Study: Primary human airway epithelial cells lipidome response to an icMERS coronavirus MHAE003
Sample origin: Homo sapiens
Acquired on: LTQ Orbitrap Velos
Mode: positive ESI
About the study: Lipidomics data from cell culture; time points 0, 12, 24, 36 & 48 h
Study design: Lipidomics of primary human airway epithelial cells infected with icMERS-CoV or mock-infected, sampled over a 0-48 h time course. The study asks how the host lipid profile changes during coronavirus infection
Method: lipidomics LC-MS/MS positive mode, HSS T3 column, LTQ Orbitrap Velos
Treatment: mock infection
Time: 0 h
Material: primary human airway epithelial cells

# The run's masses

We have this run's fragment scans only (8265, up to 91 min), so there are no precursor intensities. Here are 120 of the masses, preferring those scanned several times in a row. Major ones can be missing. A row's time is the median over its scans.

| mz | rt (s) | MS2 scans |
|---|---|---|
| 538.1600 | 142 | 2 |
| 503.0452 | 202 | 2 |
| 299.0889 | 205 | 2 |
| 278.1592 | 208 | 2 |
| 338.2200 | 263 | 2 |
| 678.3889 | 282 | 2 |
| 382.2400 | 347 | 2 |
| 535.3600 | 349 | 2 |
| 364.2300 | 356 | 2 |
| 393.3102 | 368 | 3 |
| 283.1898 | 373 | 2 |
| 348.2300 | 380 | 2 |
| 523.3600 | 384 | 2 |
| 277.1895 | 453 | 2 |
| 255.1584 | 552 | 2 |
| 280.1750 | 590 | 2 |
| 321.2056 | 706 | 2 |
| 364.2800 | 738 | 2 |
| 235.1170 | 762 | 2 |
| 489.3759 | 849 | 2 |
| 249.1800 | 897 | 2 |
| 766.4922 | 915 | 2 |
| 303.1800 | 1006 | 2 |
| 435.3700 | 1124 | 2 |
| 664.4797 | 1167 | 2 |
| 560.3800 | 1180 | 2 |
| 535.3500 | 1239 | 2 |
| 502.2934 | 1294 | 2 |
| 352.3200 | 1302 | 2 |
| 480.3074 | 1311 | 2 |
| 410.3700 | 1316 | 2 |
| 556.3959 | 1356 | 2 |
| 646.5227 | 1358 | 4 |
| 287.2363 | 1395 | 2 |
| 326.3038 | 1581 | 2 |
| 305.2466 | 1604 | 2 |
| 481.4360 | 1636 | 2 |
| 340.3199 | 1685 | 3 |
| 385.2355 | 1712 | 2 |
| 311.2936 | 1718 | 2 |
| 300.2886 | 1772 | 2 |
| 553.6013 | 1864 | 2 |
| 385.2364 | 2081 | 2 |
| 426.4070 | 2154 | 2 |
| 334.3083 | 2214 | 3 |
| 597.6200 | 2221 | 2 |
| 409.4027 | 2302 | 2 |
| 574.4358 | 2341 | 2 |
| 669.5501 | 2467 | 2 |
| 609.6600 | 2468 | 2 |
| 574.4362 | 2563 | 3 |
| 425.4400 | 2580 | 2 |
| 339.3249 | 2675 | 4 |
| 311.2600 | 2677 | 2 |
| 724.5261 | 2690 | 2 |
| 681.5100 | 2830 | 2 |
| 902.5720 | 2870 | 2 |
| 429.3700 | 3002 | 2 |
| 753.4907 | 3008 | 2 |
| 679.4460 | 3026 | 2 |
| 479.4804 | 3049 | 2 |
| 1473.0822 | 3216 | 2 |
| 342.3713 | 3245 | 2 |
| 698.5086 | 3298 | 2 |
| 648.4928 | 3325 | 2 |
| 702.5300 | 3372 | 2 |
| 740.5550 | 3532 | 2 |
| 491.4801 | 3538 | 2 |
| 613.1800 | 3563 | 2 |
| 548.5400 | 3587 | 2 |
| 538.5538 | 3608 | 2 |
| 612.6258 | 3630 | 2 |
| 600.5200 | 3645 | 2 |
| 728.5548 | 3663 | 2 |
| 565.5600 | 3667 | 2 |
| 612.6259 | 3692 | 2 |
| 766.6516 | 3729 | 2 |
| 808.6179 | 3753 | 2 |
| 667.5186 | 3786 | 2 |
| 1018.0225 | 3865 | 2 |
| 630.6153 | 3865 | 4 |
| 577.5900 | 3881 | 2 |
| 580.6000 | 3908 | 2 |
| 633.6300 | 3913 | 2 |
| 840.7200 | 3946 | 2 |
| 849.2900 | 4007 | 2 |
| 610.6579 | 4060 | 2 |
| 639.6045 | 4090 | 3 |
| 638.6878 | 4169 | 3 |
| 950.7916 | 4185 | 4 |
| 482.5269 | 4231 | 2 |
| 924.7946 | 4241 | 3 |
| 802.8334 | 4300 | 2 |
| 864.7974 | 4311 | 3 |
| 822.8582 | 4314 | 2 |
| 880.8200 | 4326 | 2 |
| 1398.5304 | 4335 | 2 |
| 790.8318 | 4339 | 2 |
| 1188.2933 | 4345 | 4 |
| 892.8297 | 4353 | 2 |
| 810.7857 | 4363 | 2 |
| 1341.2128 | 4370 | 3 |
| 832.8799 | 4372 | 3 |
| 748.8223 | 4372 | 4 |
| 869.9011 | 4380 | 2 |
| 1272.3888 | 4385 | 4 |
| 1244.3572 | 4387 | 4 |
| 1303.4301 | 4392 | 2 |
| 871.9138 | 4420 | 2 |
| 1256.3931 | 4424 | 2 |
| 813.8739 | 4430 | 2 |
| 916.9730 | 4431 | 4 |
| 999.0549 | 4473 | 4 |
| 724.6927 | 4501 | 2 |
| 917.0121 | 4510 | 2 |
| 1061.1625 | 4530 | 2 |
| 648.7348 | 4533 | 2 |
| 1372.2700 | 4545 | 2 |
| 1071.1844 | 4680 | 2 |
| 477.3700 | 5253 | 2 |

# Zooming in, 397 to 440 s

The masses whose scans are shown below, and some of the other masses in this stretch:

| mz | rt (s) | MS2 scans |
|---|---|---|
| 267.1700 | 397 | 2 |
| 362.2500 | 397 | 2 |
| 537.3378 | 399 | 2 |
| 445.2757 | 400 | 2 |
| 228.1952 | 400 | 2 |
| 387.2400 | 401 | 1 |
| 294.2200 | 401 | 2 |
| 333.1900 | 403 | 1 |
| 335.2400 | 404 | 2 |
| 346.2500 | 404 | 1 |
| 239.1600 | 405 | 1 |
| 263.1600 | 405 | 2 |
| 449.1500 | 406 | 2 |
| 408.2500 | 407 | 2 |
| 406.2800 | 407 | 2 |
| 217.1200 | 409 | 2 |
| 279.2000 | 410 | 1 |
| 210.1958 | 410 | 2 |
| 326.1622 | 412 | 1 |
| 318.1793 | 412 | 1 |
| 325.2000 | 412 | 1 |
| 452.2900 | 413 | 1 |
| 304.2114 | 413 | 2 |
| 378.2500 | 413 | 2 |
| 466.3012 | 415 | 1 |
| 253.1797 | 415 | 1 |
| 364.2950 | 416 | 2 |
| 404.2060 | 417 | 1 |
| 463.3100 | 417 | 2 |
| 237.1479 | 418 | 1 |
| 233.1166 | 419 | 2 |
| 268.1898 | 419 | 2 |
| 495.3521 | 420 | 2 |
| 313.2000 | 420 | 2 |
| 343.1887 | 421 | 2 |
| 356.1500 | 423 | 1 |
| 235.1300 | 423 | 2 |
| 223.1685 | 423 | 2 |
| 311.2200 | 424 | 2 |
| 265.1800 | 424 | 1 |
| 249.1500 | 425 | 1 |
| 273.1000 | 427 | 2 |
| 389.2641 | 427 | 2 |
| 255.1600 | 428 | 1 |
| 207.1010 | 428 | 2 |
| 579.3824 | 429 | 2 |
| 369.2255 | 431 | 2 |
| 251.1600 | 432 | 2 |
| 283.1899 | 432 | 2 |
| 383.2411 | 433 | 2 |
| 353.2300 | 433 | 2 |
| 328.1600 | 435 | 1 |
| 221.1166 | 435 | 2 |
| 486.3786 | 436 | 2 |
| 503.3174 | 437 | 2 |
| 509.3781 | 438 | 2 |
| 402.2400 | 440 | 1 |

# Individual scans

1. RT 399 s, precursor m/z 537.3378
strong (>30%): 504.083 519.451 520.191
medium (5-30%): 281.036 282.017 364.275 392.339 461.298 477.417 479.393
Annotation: Reads as siloxane background ion. A better scan would help confirm this. Estimated probability 0.93.

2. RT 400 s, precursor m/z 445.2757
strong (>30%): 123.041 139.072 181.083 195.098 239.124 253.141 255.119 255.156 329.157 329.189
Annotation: Formula: undetermined. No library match.

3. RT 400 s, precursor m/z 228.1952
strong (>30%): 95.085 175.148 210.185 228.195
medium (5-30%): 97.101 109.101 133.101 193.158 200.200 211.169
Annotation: Assigned ions: 210.185 C13H24NO+, 175.148 C13H19+, 95.085 C7H11+. The ion is C13H26NO2+. Estimated probability 1.00.

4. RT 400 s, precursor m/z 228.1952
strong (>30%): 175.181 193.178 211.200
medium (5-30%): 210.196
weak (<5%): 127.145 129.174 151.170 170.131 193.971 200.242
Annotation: Ion formula probably C13H26NO2+. A better scan would help confirm this. Much of the strong signal is not assigned to this ion.

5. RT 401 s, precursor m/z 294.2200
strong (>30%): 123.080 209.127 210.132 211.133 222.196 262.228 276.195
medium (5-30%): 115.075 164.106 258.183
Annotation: Formula: undetermined. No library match.

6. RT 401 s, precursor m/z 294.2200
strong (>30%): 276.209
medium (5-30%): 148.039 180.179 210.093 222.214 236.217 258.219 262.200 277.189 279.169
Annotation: Tentative formulas, best first: C13H32N3O2S+ 0.25. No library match.

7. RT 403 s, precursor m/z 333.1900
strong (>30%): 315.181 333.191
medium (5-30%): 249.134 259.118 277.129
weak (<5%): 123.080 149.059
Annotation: Assigned product ions: 315.181 C17H23N4O2+, 277.129 C13H17N4O3+, 259.118 C13H15N4O2+, 249.134 C12H17N4O2+. C17H25N4O3+; most likely C17H24N4O3 as [M+H]+. No structure assigned. Estimated probability 0.99.
Candidates for C17H24N4O3 [M+H]+, with the chance of each:
  CN(C)c1cc2c(cc1NC(=O)C(C)(C)C)n(C)c(=O)c(=O)n2C, p=0.13
  CC(C)c1cnc2c(c1NC(=O)C(C)(C)C)c(=O)n(C)c(=O)n2C, p=0.07
  CCCc1cnc2c(c1NC(=O)C(C)(C)C)c(=O)n(C)c(=O)n2C, p=0.05
  other, p=0.75

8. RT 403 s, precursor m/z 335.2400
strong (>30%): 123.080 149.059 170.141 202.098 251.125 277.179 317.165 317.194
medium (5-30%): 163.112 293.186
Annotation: Formula: undetermined. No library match.

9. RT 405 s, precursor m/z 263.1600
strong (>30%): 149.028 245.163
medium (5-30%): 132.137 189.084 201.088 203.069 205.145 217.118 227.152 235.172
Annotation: Mass differences fit C2H6O to 217.118. Low-mass fragments fit 132.137 C7H18NO+. Formula: undetermined. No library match.

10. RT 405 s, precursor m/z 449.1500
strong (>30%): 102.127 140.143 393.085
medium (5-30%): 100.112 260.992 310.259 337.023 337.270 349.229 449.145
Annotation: Low-mass fragments fit 140.143 C9H18N+, 102.127 C6H16N+, 100.112 C6H14N+. Formula: undetermined. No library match.

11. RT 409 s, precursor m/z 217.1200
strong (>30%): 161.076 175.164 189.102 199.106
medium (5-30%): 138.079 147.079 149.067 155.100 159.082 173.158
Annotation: Ion formula probably C14H17O2+. A better scan would help confirm this. Much of the strong signal is not assigned to this ion.

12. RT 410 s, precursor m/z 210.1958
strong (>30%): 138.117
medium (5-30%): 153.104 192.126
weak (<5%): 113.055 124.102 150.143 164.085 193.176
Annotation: The ion is C12H24N3+. A better scan would help confirm this. Much of the strong signal is not assigned to this ion.

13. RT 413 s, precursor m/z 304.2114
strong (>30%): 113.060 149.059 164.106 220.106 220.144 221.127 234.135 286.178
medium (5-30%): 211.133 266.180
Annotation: Formula: undetermined. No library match.

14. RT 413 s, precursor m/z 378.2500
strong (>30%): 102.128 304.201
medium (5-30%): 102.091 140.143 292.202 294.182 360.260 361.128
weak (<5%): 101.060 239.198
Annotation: Low-mass fragments fit 140.143 C9H18N+, 102.128 C6H16N+, 102.091 C5H12NO+. Formula: undetermined. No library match.

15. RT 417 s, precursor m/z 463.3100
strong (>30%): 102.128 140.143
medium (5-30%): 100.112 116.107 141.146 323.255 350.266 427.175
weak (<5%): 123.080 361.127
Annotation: Low-mass fragments fit 140.143 C9H18N+, 116.107 C6H14NO+, 102.128 C6H16N+, 100.112 C6H14N+. Formula: undetermined. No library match.

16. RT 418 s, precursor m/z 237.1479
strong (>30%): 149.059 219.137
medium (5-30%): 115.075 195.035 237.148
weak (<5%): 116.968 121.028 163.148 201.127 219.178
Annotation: Fragment formulas: 219.137 C14H19O2+, 163.148 C12H19+, 149.059 C9H9O2+, 115.075 C6H11O2+. C14H21O3+; most likely C14H20O3 as [M+H]+. No structure assigned. Estimated probability 1.00. Likely class: Organooxygen compounds.

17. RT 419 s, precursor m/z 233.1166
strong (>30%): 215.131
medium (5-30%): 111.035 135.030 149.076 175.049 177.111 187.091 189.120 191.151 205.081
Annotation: The ion is C14H17O3+. A better scan would help confirm this. Much of the strong signal is not assigned to this ion.

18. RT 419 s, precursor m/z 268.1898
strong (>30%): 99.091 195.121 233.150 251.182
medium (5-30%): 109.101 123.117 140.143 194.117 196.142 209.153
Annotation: The ion is C15H26NO3+. A better scan would help confirm this.

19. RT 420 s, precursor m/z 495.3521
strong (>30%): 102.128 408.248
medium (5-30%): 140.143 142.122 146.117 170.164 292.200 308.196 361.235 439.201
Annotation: Low-mass fragments fit 170.164 C9H20N3+, 140.143 C9H18N+, 102.128 C6H16N+. Tentative formulas, best first: C26H47N4O5+ 0.08. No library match.

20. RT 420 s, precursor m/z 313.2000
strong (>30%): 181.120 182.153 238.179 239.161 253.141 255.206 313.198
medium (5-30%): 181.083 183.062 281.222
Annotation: Formula: undetermined. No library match.

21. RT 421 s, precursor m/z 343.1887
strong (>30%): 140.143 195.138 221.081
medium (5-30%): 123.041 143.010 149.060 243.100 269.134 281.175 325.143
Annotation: Ion formula probably C21H27O4+. A better scan would help confirm this.

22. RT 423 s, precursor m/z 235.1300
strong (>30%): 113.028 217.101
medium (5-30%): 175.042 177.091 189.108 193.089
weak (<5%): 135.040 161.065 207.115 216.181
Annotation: Ion formula probably C12H20NaO3+. This ion alone may not settle the call. Much of the strong signal is not assigned to this ion.

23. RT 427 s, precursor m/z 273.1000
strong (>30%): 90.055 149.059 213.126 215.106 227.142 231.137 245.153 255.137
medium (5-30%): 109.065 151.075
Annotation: Probably not a sample metabolite as such: calcium adduct ion, CaC11H21O5+. Estimated probability 0.51.

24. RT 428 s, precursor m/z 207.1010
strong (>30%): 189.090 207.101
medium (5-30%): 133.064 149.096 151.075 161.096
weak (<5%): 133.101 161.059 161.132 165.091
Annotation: Peaks explained: 189.090 C12H13O2+, 161.096 C11H13O+, 151.075 C9H11O2+. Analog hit: 1-acetyl-2,4-dimethoxybenzene | COc1ccc(C(C)=O)c(OC)c1 | [M+H]+ | delta +26.0157 | +C2H2. Likely C12H14O3, observed as [M+H]+. The scaffold is a hypothesis.

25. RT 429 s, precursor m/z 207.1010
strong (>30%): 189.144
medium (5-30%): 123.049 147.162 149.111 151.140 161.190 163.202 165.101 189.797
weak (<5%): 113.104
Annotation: The ion is C12H15O3+. A better scan would help confirm this. Much of the strong signal is not assigned to this ion.

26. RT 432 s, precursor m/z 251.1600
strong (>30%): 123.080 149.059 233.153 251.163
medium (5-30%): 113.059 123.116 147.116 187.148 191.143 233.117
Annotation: Low-mass fragments fit 123.116 C9H15+. Formula: undetermined. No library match.

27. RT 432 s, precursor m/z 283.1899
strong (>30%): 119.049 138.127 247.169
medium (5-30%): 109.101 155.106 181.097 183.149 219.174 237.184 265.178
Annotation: Mass differences fit 2 H2O to 247.169, CH2O2 to 237.184, CH2O2 + H2O to 219.174. Fragment formulas: 265.178 C16H25O3+, 247.169 C16H23O2+, 237.184 C15H25O2+, 119.049 C8H7O+. Ion formula probably C16H27O4+. Estimated probability 0.90.

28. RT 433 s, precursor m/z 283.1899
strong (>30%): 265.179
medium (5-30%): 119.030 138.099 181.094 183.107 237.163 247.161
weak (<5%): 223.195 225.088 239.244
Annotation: Mass differences fit H2O to 265.179. Ion formula probably C16H27O4+. A better scan would help confirm this. Estimated probability 0.88.

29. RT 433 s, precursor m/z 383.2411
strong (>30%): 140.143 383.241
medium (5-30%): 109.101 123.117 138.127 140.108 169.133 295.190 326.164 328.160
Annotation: Low-mass fragments fit 140.143 C9H18N+, 138.127 C9H16N+, 123.117 C9H15+, 109.101 C8H13+. Formula: undetermined. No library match.

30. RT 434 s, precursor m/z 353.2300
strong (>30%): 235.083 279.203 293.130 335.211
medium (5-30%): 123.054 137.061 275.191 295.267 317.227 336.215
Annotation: Ion formula probably C20H33O5+. A better scan would help confirm this. Much of the strong signal is not assigned to this ion.

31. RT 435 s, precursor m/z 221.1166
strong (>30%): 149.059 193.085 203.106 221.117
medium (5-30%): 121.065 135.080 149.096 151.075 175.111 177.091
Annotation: The ion is C13H17O3+. Estimated probability 1.00.

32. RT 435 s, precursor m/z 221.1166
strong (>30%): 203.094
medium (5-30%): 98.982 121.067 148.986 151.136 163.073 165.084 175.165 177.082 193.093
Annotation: The ion is C13H17O3+. A better scan would help confirm this. Much of the strong signal is not assigned to this ion.

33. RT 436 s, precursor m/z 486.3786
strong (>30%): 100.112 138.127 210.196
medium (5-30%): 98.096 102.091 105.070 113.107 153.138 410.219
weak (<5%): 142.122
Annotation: Low-mass fragments fit 153.138 C9H17N2+, 138.127 C9H16N+, 113.107 C6H13N2+, 100.112 C6H14N+, 98.096 C6H12N+. Tentative formulas, best first: C28H48N5O2+ 0.10. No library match.

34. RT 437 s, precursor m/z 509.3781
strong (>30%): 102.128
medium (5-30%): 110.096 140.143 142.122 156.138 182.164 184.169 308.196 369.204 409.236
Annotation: Low-mass fragments fit 140.143 C9H18N+, 110.096 C7H12N+, 102.128 C6H16N+. Formula: undetermined. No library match.

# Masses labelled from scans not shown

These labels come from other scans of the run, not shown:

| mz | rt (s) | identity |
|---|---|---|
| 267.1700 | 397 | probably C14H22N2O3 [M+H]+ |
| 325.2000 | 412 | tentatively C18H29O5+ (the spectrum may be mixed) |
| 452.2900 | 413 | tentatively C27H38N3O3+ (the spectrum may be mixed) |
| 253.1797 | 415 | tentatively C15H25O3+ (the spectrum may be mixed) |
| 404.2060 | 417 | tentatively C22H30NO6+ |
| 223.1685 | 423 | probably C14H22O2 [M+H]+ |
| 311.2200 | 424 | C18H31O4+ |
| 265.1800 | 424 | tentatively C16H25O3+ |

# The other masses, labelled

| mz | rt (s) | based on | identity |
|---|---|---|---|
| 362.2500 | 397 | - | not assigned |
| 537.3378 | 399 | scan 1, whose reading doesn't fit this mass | not assigned |
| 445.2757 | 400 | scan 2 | not assigned |
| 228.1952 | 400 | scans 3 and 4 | C13H26NO2+ |
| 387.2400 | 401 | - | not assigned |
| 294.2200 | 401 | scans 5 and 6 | not assigned |
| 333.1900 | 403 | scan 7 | probably C17H24N4O3 [M+H]+ |
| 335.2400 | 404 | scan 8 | not assigned |
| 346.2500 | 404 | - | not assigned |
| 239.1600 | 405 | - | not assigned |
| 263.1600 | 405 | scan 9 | not assigned |
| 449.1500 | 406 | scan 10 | not assigned |
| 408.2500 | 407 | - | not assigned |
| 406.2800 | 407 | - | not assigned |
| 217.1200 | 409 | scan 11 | tentatively C14H17O2+ (the spectrum may be mixed) |
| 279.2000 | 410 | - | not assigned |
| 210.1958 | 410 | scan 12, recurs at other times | probably C12H24N3+ (the spectrum may be mixed) (perhaps background, or a peak's tail) |
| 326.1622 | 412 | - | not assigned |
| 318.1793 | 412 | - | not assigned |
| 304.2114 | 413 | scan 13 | not assigned |
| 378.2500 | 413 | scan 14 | not assigned |
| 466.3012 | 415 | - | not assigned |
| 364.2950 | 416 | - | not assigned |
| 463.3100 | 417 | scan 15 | not assigned |
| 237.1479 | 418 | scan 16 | probably C14H20O3 [M+H]+ |
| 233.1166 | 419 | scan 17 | probably C14H17O3+ (the spectrum may be mixed) |
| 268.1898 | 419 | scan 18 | probably C15H26NO3+ |
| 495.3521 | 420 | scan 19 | not assigned |
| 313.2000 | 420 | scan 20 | not assigned |
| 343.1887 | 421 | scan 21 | tentatively C21H27O4+ |
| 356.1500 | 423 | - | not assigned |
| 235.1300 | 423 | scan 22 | tentatively C12H20NaO3+ (the spectrum may be mixed) |
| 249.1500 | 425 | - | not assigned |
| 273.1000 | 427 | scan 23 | probably a calcium adduct ion |
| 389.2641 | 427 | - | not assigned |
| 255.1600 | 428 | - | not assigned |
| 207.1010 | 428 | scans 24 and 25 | probably C12H14O3 [M+H]+ |
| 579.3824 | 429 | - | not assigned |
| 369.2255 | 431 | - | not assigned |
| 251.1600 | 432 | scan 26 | not assigned |
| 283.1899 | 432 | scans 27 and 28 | tentatively C16H27O4+ |
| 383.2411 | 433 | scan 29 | not assigned |
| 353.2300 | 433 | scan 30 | tentatively C20H33O5+ (the spectrum may be mixed) |
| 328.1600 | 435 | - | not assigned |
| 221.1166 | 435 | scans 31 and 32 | C13H17O3+ |
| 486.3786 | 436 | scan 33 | not assigned |
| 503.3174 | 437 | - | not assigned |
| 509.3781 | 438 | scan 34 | not assigned |
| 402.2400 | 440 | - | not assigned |